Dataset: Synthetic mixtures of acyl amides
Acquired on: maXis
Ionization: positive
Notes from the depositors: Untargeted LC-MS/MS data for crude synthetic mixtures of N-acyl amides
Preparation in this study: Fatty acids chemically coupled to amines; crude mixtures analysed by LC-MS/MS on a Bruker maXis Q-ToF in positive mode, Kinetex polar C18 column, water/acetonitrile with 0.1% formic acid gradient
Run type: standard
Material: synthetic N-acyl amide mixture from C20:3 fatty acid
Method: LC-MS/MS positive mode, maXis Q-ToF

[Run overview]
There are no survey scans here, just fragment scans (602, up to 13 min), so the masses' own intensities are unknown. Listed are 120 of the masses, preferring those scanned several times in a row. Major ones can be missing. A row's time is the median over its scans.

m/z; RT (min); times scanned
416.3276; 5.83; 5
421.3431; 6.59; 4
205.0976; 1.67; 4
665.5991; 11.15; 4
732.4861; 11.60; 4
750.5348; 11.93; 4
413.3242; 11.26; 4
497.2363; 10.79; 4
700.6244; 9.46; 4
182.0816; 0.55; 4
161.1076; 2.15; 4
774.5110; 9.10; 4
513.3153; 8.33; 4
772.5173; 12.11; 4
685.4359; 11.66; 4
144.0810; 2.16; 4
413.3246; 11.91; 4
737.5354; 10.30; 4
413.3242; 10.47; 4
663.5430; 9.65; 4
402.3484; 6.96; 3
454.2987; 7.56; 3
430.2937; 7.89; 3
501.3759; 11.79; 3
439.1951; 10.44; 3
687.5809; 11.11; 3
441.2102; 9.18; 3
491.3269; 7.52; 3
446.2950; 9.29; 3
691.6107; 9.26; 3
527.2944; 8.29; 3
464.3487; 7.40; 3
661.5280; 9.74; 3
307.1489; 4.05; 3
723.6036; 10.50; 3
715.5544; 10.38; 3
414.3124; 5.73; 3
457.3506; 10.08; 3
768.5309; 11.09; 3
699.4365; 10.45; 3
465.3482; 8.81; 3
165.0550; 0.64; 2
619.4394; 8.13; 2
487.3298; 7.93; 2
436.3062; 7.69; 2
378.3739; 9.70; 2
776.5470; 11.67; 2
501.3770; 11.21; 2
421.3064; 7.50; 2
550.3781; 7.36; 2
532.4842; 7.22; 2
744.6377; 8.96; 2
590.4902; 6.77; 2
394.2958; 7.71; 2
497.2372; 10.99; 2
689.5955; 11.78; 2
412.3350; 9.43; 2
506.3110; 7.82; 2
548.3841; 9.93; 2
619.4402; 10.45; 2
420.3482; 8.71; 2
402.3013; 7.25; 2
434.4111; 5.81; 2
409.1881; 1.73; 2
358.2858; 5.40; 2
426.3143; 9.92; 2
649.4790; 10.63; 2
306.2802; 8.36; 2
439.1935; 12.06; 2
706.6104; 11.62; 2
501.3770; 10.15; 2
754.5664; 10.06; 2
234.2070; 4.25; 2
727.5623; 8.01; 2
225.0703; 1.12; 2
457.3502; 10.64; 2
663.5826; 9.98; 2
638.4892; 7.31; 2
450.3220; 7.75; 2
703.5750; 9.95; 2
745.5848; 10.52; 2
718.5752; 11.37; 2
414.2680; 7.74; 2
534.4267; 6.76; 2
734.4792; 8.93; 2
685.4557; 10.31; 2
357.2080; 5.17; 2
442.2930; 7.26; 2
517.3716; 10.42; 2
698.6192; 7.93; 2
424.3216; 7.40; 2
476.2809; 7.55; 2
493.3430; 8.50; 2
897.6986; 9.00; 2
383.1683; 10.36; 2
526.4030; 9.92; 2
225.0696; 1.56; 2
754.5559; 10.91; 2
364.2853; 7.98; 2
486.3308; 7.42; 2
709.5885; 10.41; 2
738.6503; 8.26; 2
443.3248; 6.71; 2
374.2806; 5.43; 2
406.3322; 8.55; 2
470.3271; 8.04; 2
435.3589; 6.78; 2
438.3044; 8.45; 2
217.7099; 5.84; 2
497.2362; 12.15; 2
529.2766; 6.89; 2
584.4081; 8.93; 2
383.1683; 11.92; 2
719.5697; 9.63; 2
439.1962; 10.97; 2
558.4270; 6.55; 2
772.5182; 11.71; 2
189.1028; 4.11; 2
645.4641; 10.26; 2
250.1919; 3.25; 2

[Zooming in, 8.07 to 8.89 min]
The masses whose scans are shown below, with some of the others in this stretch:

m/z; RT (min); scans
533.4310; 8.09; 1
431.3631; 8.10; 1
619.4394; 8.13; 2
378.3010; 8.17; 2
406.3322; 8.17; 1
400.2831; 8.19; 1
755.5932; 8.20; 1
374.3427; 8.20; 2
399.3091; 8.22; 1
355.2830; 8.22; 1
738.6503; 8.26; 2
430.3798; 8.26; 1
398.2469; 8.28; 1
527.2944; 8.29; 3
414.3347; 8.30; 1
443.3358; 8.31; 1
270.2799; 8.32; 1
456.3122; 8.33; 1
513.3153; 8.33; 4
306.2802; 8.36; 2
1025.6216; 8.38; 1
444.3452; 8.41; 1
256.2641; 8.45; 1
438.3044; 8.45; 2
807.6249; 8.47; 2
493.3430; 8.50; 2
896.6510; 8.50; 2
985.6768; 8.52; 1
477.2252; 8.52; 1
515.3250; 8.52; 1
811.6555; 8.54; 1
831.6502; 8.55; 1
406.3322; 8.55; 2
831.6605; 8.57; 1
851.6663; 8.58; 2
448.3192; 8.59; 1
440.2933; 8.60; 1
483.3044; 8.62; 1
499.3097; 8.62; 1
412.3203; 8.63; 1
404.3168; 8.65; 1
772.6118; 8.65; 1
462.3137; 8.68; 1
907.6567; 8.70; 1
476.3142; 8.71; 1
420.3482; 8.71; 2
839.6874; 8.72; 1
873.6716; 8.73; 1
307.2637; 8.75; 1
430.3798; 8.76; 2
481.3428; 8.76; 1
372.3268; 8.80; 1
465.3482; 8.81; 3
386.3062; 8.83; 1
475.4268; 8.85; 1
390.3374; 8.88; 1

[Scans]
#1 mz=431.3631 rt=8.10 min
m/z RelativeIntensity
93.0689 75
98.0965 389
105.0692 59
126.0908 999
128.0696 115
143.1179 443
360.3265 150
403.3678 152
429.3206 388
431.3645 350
Candidate ion formulas, none certain: C27H47N2O2+, score 0.57. If right, neutral C27H46N2O2, [M+H]+. If C27H47N2O2+: fragment formulas: 403.3678 C26H47N2O+, 360.3265 C24H42NO+, 143.1179 C7H15N2O+, 126.0908 C7H12NO+, 105.0692 C8H9+, 98.0965 C6H12N+. Mass differences fit CO to 403.3678.

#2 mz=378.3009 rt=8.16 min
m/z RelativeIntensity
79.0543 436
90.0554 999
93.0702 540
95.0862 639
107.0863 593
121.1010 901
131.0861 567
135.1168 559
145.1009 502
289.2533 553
[M+H]+ of FA 20:3 amide of alanine, C23H39NO3; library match, given at the level the spectrum supports. Belongs to N-acyl amide.
Peak assignments: 289.2533 C20H33O+ (C3H7NO2 lost); 145.1009 C11H13+; 135.1168 C10H15+; 131.0861 C10H11+; 121.1010 C9H13+; 107.0863 C8H11+; 95.0862 C7H11+; 93.0702 C7H9+; 90.0554 C3H8NO2+; 79.0543 C6H7+

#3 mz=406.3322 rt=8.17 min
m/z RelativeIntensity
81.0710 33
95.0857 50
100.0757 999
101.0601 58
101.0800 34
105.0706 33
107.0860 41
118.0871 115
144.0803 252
Ion C25H44NO3+, likely [M+H]+ of C25H43NO3; structure open. (p = 0.96). Class: Carboxylic acids and derivatives.
Peak assignments: 118.0871 C5H12NO2+; 107.0860 C8H11+; 101.0601 C5H9O2+; 100.0757 C5H10NO+; 95.0857 C7H11+

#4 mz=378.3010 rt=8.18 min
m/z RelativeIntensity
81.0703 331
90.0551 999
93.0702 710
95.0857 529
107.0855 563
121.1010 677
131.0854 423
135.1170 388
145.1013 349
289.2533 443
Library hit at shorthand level: FA 20:3 amide of alanine | C23H39NO3 | [M+H]+. Class: N-acyl amide.
Peak assignments: 289.2533 C20H33O+ (C3H7NO2 lost); 145.1013 C11H13+; 135.1170 C10H15+; 131.0854 C10H11+; 121.1010 C9H13+; 107.0855 C8H11+; 95.0857 C7H11+; 93.0702 C7H9+; 90.0551 C3H8NO2+; 81.0703 C6H9+

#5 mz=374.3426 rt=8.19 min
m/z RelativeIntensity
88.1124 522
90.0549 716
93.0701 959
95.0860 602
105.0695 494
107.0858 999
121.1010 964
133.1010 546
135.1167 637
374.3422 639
Ion C25H44NO+, likely [M+H]+ of C25H43NO; structure open. (p = 0.92). Class: Fatty Acyls.
Peak assignments: 374.3422 C25H44NO+ (precursor); 135.1167 C10H15+; 133.1010 C10H13+; 121.1010 C9H13+; 107.0858 C8H11+; 105.0695 C8H9+; 95.0860 C7H11+; 93.0701 C7H9+; 88.1124 C5H14N+
Structure candidates for C25H43NO [M+H]+, most likely first: CCCCC=CCC=CCC=CCC=CCCCCC(=O)NCCCCC (in silico) 0.17; something else 0.83

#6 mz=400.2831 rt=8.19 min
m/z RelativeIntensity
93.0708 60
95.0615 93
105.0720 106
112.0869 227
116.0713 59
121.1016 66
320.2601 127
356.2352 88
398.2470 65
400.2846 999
Comes out with scan 2, and together they fit one molecule, C23H39NO3, as [M+H]+ there and [M+Na]+ here. The ion is then C23H39NNaO3+.

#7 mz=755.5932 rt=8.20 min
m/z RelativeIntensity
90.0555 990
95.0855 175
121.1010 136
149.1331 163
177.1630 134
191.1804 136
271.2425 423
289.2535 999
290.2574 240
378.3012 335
Elutes with scan 2, and together they fit one molecule, C23H39NO3, as [M+H]+ there and [2M+H]+ here. A weak lead: FA 20:3 amide of alanine, C23H39NO3, [2M+H]+. This ion alone may not settle the call. (p = 0.59).
Peak assignments: 378.3012 C23H40NO3+; 289.2535 C20H33O+; 271.2425 C20H31+; 191.1804 C14H23+; 177.1630 C13H21+; 149.1331 C11H17+; 121.1010 C9H13+; 95.0855 C7H11+; 90.0555 C3H8NO2+

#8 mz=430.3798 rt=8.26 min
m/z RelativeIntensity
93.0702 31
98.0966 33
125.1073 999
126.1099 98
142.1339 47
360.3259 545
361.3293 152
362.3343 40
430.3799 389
Ion formula probably C27H48N3O+. (p = 0.54).
Peak assignments: 430.3799 C27H48N3O+ (precursor); 360.3259 C24H42NO+ (C3H6N2 lost); 142.1339 C7H16N3+; 125.1073 C7H13N2+

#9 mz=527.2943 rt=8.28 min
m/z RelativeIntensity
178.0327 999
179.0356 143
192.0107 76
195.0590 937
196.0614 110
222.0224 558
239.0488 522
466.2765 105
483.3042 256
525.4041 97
Ion formula probably C30H43N2O4S+. (p = 0.54).
Peak assignments: 483.3042 C29H43N2O2S+ (CO2 lost); 466.2765 C29H40NO2S+ (CH3NO2 lost); 222.0224 C10H8NO3S+; 195.0590 C9H11N2OS+; 192.0107 C9H6NO2S+; 178.0327 C9H8NOS+

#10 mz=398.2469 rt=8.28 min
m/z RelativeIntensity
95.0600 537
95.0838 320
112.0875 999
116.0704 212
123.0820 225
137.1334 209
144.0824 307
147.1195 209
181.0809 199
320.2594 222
Small ions: 116.0704 C5H10NO2+, 95.0600 C5H7N2+.

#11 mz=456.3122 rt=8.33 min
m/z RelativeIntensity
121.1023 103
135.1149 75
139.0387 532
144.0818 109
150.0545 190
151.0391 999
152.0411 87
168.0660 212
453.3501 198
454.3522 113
Small ions: 168.0660 C8H10NO3+.

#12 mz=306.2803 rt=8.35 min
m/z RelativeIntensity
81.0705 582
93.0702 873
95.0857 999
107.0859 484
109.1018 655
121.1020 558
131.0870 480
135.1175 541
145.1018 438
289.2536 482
A weak lead: FA 20:3 amide, C20H35NO, [M+H]+. (p = 0.62).
Peak assignments: 289.2536 C20H33O+ (NH3 lost); 145.1018 C11H13+; 135.1175 C10H15+ (C10H21NO lost); 121.1020 C9H13+ (C11H23NO lost); 109.1018 C8H13+ (C12H23NO lost); 107.0859 C8H11+ (C12H25NO lost); 95.0857 C7H11+; 93.0702 C7H9+; 81.0705 C6H9+

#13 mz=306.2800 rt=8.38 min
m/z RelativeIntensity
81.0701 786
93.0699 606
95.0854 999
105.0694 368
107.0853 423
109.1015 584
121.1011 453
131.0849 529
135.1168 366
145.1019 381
Ion formula C20H36NO+; adduct and structure open. (p = 0.98).
Peak assignments: 145.1019 C11H13+; 135.1168 C10H15+ (C10H21NO lost); 131.0849 C10H11+; 121.1011 C9H13+ (C11H23NO lost); 109.1015 C8H13+ (C12H23NO lost); 107.0853 C8H11+ (C12H25NO lost); 105.0694 C8H9+; 95.0854 C7H11+; 93.0699 C7H9+; 81.0701 C6H9+

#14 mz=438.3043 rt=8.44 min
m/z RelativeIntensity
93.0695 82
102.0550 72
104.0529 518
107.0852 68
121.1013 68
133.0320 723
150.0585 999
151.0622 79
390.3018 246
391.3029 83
A weak lead: FA 20:3 amide of methionine, C25H43NO3S, [M+H]+. (p = 0.68).
Peak assignments: 390.3018 C24H40NO3+ (CH4S lost); 150.0585 C5H12NO2S+; 133.0320 C5H9O2S+; 121.1013 C9H13+; 107.0852 C8H11+; 104.0529 C4H10NS+; 102.0550 C4H8NO2+; 93.0695 C7H9+

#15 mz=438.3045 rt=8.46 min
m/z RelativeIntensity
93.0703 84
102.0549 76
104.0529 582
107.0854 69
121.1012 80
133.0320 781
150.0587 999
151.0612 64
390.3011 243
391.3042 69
A weak lead: FA 20:3 amide of methionine, C25H43NO3S, [M+H]+. (p = 0.68).
Peak assignments: 390.3011 C24H40NO3+ (CH4S lost); 150.0587 C5H12NO2S+; 133.0320 C5H9O2S+; 121.1012 C9H13+; 107.0854 C8H11+; 104.0529 C4H10NS+; 102.0549 C4H8NO2+; 93.0703 C7H9+

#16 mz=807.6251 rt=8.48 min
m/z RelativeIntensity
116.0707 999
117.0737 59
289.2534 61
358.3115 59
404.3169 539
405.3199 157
A weak lead: FA 22:4 amide of alanine, C25H41NO3, [2M+H]+. This ion alone may not settle the call. (p = 0.52).
Peak assignments: 404.3169 C25H42NO3+; 358.3115 C24H40NO+; 289.2534 C20H33O+; 116.0707 C5H10NO2+

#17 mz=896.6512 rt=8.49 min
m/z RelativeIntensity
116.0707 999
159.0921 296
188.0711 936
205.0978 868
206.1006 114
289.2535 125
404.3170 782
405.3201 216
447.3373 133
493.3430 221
Small ions: 159.0921 C10H11N2+, 116.0707 C5H10NO2+. Commonly read as 159.0921 (tryptophan immonium), though other structures fit.

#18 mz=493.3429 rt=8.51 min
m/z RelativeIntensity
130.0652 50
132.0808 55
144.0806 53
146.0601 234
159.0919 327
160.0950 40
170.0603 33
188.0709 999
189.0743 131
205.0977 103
Ion formula C31H45N2O3+; adduct and structure open. (p = 0.99). Class: Carboxylic acids and derivatives.
Peak assignments: 205.0977 C11H13N2O2+; 188.0709 C11H10NO2+; 159.0919 C10H11N2+; 146.0601 C9H8NO+; 132.0808 C9H10N+; 130.0652 C9H8N+

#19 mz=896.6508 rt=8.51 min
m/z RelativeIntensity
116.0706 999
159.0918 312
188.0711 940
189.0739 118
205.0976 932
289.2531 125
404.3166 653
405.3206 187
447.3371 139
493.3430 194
Small ions: 159.0918 C10H11N2+, 116.0706 C5H10NO2+. Commonly read as 159.0918 (tryptophan immonium), though other structures fit.

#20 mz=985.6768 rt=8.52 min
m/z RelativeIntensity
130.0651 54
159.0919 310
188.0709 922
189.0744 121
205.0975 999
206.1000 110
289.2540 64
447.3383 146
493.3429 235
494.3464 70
Ion formula probably C62H89N4O6+. This ion alone may not settle the call. (p = 0.66).
Peak assignments: 493.3429 C31H45N2O3+; 447.3383 C30H43N2O+; 289.2540 C20H33O+; 205.0975 C11H13N2O2+; 188.0709 C11H10NO2+; 159.0919 C10H11N2+; 130.0651 C9H8N+

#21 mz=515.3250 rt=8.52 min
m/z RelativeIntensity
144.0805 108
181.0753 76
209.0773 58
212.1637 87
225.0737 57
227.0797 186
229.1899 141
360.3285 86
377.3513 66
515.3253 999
Ion formula C31H44N2NaO3+; adduct and structure open. This ion alone may not settle the call.

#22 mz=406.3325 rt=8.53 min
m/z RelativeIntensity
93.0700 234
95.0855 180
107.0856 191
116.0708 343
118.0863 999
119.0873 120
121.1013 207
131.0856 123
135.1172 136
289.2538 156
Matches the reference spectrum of FA 20:3 amide of valine: C25H43NO3, ion [M+H]+. Belongs to N-acyl amide.
Peak assignments: 289.2538 C20H33O+ (C5H11NO2 lost); 135.1172 C10H15+; 131.0856 C10H11+; 121.1013 C9H13+; 118.0863 C5H12NO2+; 116.0708 C5H10NO2+; 107.0856 C8H11+; 95.0855 C7H11+; 93.0700 C7H9+

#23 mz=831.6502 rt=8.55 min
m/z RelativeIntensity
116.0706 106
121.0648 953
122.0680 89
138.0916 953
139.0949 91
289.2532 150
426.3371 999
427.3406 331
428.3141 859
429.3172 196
Small ions: 138.0916 C8H12NO+, 121.0648 C8H9O+, 116.0706 C5H10NO2+.

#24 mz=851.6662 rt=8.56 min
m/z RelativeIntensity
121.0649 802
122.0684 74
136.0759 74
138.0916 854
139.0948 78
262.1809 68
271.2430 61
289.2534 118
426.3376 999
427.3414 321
Possibly a dimer of the ion at 426.3376. Small ions: 138.0916 C8H12NO+, 136.0759 C8H10NO+, 121.0649 C8H9O+.

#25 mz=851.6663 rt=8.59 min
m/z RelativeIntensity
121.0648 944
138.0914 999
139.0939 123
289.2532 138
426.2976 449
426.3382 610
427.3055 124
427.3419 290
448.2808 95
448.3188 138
Possibly a dimer of the ion at 426.3382. Small ions: 138.0914 C8H12NO+, 121.0648 C8H9O+.

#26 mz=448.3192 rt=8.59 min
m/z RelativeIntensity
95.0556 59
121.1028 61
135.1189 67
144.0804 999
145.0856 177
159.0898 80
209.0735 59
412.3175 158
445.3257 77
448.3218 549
No annotation.

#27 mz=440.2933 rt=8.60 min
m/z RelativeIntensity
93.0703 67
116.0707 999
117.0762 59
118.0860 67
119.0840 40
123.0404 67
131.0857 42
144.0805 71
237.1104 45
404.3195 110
Small ions: 118.0860 C5H12NO2+, 116.0707 C5H10NO2+, 93.0703 C7H9+.

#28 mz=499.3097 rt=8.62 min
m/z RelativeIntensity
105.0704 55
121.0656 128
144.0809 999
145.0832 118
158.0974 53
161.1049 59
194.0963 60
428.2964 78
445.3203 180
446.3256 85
Small ions: 105.0704 C8H9+.

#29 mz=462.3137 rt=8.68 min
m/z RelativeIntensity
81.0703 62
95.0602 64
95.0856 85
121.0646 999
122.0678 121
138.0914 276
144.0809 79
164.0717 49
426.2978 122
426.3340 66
Small ions: 138.0914 C8H12NO+, 121.0646 C8H9O+, 95.0856 C7H11+, 95.0602 C5H7N2+, 81.0703 C6H9+.

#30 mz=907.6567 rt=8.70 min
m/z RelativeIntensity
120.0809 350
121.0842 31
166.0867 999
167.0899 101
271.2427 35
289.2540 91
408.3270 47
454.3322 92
Small ions: 166.0867 C9H12NO2+, 120.0809 C8H10N+. Commonly read as 120.0809 (phenylalanine immonium), though other structures fit.

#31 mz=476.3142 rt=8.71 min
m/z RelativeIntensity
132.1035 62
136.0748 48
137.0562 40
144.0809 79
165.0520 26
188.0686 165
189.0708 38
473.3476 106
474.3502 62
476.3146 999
Not annotated.

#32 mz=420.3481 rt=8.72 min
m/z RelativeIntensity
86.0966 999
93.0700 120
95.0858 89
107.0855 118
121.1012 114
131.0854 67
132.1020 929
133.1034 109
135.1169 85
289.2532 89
Ion C26H46NO3+, likely [M+H]+ of C26H45NO3; structure open. (p = 0.97). Class: Carboxylic acids and derivatives.
Peak assignments: 289.2532 C20H33O+ (C6H13NO2 lost); 135.1169 C10H15+; 132.1020 C6H14NO2+; 131.0854 C10H11+; 121.1012 C9H13+; 107.0855 C8H11+; 95.0858 C7H11+; 93.0700 C7H9+; 86.0966 C5H12N+

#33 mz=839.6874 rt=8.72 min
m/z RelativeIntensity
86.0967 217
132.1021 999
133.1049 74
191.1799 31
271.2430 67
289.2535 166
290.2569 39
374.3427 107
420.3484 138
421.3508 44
Elutes with scan 32, and the two masses fit one molecule, C26H45NO3, as [M+H]+ there and [2M+H]+ here. So this ion is probably C52H91N2O6+.
Peak assignments: 420.3484 C26H46NO3+; 374.3427 C25H44NO+; 289.2535 C20H33O+; 271.2430 C20H31+; 132.1021 C6H14NO2+; 86.0967 C5H12N+

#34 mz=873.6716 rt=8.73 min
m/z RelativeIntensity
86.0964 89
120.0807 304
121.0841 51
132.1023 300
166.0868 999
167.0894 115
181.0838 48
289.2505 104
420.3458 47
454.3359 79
Small ions: 166.0868 C9H12NO2+, 132.1023 C6H14NO2+, 120.0807 C8H10N+, 86.0964 C5H12N+. Commonly read as 120.0807 (phenylalanine immonium), though other structures fit.

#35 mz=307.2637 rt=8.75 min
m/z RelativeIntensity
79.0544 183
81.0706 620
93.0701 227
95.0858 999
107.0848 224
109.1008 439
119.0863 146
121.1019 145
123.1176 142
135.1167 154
Ion C20H35O2+, likely [M+H]+ of C20H34O2; structure open. (p = 0.94). Class: Fatty Acyls.
Peak assignments: 135.1167 C10H15+ (C10H20O2 lost); 123.1176 C9H15+ (C11H20O2 lost); 121.1019 C9H13+ (C11H22O2 lost); 119.0863 C9H11+ (C11H24O2 lost); 109.1008 C8H13+ (C12H22O2 lost); 107.0848 C8H11+; 95.0858 C7H11+; 93.0701 C7H9+; 81.0706 C6H9+; 79.0544 C6H7+

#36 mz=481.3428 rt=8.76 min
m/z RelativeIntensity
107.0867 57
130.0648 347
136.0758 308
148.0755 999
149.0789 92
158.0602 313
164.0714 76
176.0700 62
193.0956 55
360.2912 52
Small ions: 136.0758 C8H10NO+, 130.0648 C9H8N+. Commonly read as 136.0758 (tyrosine immonium), 130.0648 (indole methylene), though other structures fit.

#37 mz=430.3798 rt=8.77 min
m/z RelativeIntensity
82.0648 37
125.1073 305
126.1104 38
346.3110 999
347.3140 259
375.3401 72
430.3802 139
Ion formula probably C27H48N3O+. (p = 0.67).
Peak assignments: 430.3802 C27H48N3O+ (precursor); 346.3110 C23H40NO+ (C4H8N2 lost); 125.1073 C7H13N2+

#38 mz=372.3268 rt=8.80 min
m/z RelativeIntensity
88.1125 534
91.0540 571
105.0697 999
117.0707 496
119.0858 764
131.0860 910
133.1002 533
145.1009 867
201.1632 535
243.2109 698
Tentatively amylamine-C20:5, CCC=CCC=CCC=CCC=CCC=CCCCC(=O)NCCCCC or a related isomer (C25H41NO, [M+H]+). (p = 0.51).
Peak assignments: 243.2109 C18H27+ (C7H15NO lost); 201.1632 C15H21+ (C10H21NO lost); 145.1009 C11H13+; 131.0860 C10H11+; 119.0858 C9H11+; 117.0707 C9H9+; 105.0697 C8H9+; 91.0540 C7H7+; 88.1125 C5H14N+

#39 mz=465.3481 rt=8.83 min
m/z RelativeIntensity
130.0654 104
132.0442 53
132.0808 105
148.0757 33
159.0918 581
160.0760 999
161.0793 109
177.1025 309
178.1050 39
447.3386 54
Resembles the [M+H]+ spectrum of FA 20:1 amide of serotonin (m/z 469.3789); the precursor differs by -H4. Formula C30H44N2O2, [M+H]+. Suggests four fewer hydrogens (two more double bonds or rings). The scaffold is a hypothesis.
Peak assignments: 447.3386 C30H43N2O+ (H2O lost); 177.1025 C10H13N2O+; 160.0760 C10H10NO+; 159.0918 C10H11N2+; 132.0808 C9H10N+; 132.0442 C8H6NO+; 130.0654 C9H8N+

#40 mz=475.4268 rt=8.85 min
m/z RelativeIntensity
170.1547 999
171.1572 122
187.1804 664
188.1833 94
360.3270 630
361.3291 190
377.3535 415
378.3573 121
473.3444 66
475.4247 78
Ion formula probably C30H55N2O2+. (p = 0.78).
Peak assignments: 475.4247 C30H55N2O2+ (precursor); 377.3535 C24H45N2O+ (C6H10O lost); 360.3270 C24H42NO+ (C6H13NO lost); 187.1804 C10H23N2O+; 170.1547 C10H20NO+

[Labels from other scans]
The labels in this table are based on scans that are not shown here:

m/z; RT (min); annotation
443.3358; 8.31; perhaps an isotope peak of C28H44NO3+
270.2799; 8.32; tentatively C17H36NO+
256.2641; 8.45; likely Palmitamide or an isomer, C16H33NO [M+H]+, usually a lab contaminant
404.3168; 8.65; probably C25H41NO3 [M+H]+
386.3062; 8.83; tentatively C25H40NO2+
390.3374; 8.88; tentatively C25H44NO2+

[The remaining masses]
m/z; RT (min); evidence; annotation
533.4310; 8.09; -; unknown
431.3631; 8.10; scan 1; unknown
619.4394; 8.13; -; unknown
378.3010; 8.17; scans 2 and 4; putatively FA 20:3 amide of alanine, C23H39NO3 [M+H]+
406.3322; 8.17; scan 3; probably C25H43NO3 [M+H]+
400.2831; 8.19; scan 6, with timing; probably [M+Na]+ of the molecule that gives 378.3010 (putatively FA 20:3 amide of alanine)
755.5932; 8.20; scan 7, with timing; probably [2M+H]+ of the molecule that gives 378.3010 (putatively FA 20:3 amide of alanine)
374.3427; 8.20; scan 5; probably C25H43NO [M+H]+
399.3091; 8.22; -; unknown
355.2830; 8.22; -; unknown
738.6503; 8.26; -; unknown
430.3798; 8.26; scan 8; tentatively C27H48N3O+
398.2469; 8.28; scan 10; unknown
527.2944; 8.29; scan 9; tentatively C30H43N2O4S+
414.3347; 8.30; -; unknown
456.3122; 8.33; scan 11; unknown
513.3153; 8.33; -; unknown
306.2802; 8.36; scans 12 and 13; tentatively FA 20:3 amide, C20H35NO [M+H]+
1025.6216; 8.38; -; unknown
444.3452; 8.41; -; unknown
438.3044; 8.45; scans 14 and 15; tentatively FA 20:3 amide of methionine, C25H43NO3S [M+H]+
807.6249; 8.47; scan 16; tentatively FA 22:4 amide of alanine, C25H41NO3 [2M+H]+
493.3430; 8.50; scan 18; C31H45N2O3+
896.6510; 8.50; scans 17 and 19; unknown
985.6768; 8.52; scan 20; tentatively C62H89N4O6+
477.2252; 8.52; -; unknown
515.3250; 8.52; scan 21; probably C31H44N2NaO3+
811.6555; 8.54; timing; probably [2M+H]+ of the molecule that gives 406.3322 (putatively FA 20:3 amide of valine)
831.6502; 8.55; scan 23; unknown
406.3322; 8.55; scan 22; putatively FA 20:3 amide of valine, C25H43NO3 [M+H]+
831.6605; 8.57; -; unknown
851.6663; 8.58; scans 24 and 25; unknown
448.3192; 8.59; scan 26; unknown
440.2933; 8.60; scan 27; unknown
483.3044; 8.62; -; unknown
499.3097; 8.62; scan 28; unknown
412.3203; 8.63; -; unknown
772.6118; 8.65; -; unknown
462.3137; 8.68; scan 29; unknown
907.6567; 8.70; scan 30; unknown
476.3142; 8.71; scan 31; unknown
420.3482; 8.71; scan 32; probably C26H45NO3 [M+H]+
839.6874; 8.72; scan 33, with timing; probably [2M+H]+ of the molecule that gives 420.3482 (C26H45NO3)
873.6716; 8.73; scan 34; unknown
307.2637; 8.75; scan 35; probably C20H34O2 [M+H]+
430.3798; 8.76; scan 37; tentatively C27H48N3O+
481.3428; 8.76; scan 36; unknown
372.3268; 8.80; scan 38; tentatively amylamine-C20:5 or an isomer, C25H41NO [M+H]+
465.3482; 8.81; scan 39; probably C30H44N2O2 [M+H]+
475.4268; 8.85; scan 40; tentatively C30H55N2O2+

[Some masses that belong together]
- At 8.17 min, 3 masses probably come from one molecule, putatively FA 20:3 amide of alanine (C23H39NO3): 378.3010 [M+H]+, 400.2831 [M+Na]+ and 755.5932 [2M+H]+.
- At 8.55 min, 2 masses probably come from one molecule, putatively FA 20:3 amide of valine (C25H43NO3): 406.3322 [M+H]+ and 811.6555 [2M+H]+.
- At 8.71 min, 2 masses probably come from one molecule, C26H45NO3: 420.3482 [M+H]+ and 839.6874 [2M+H]+.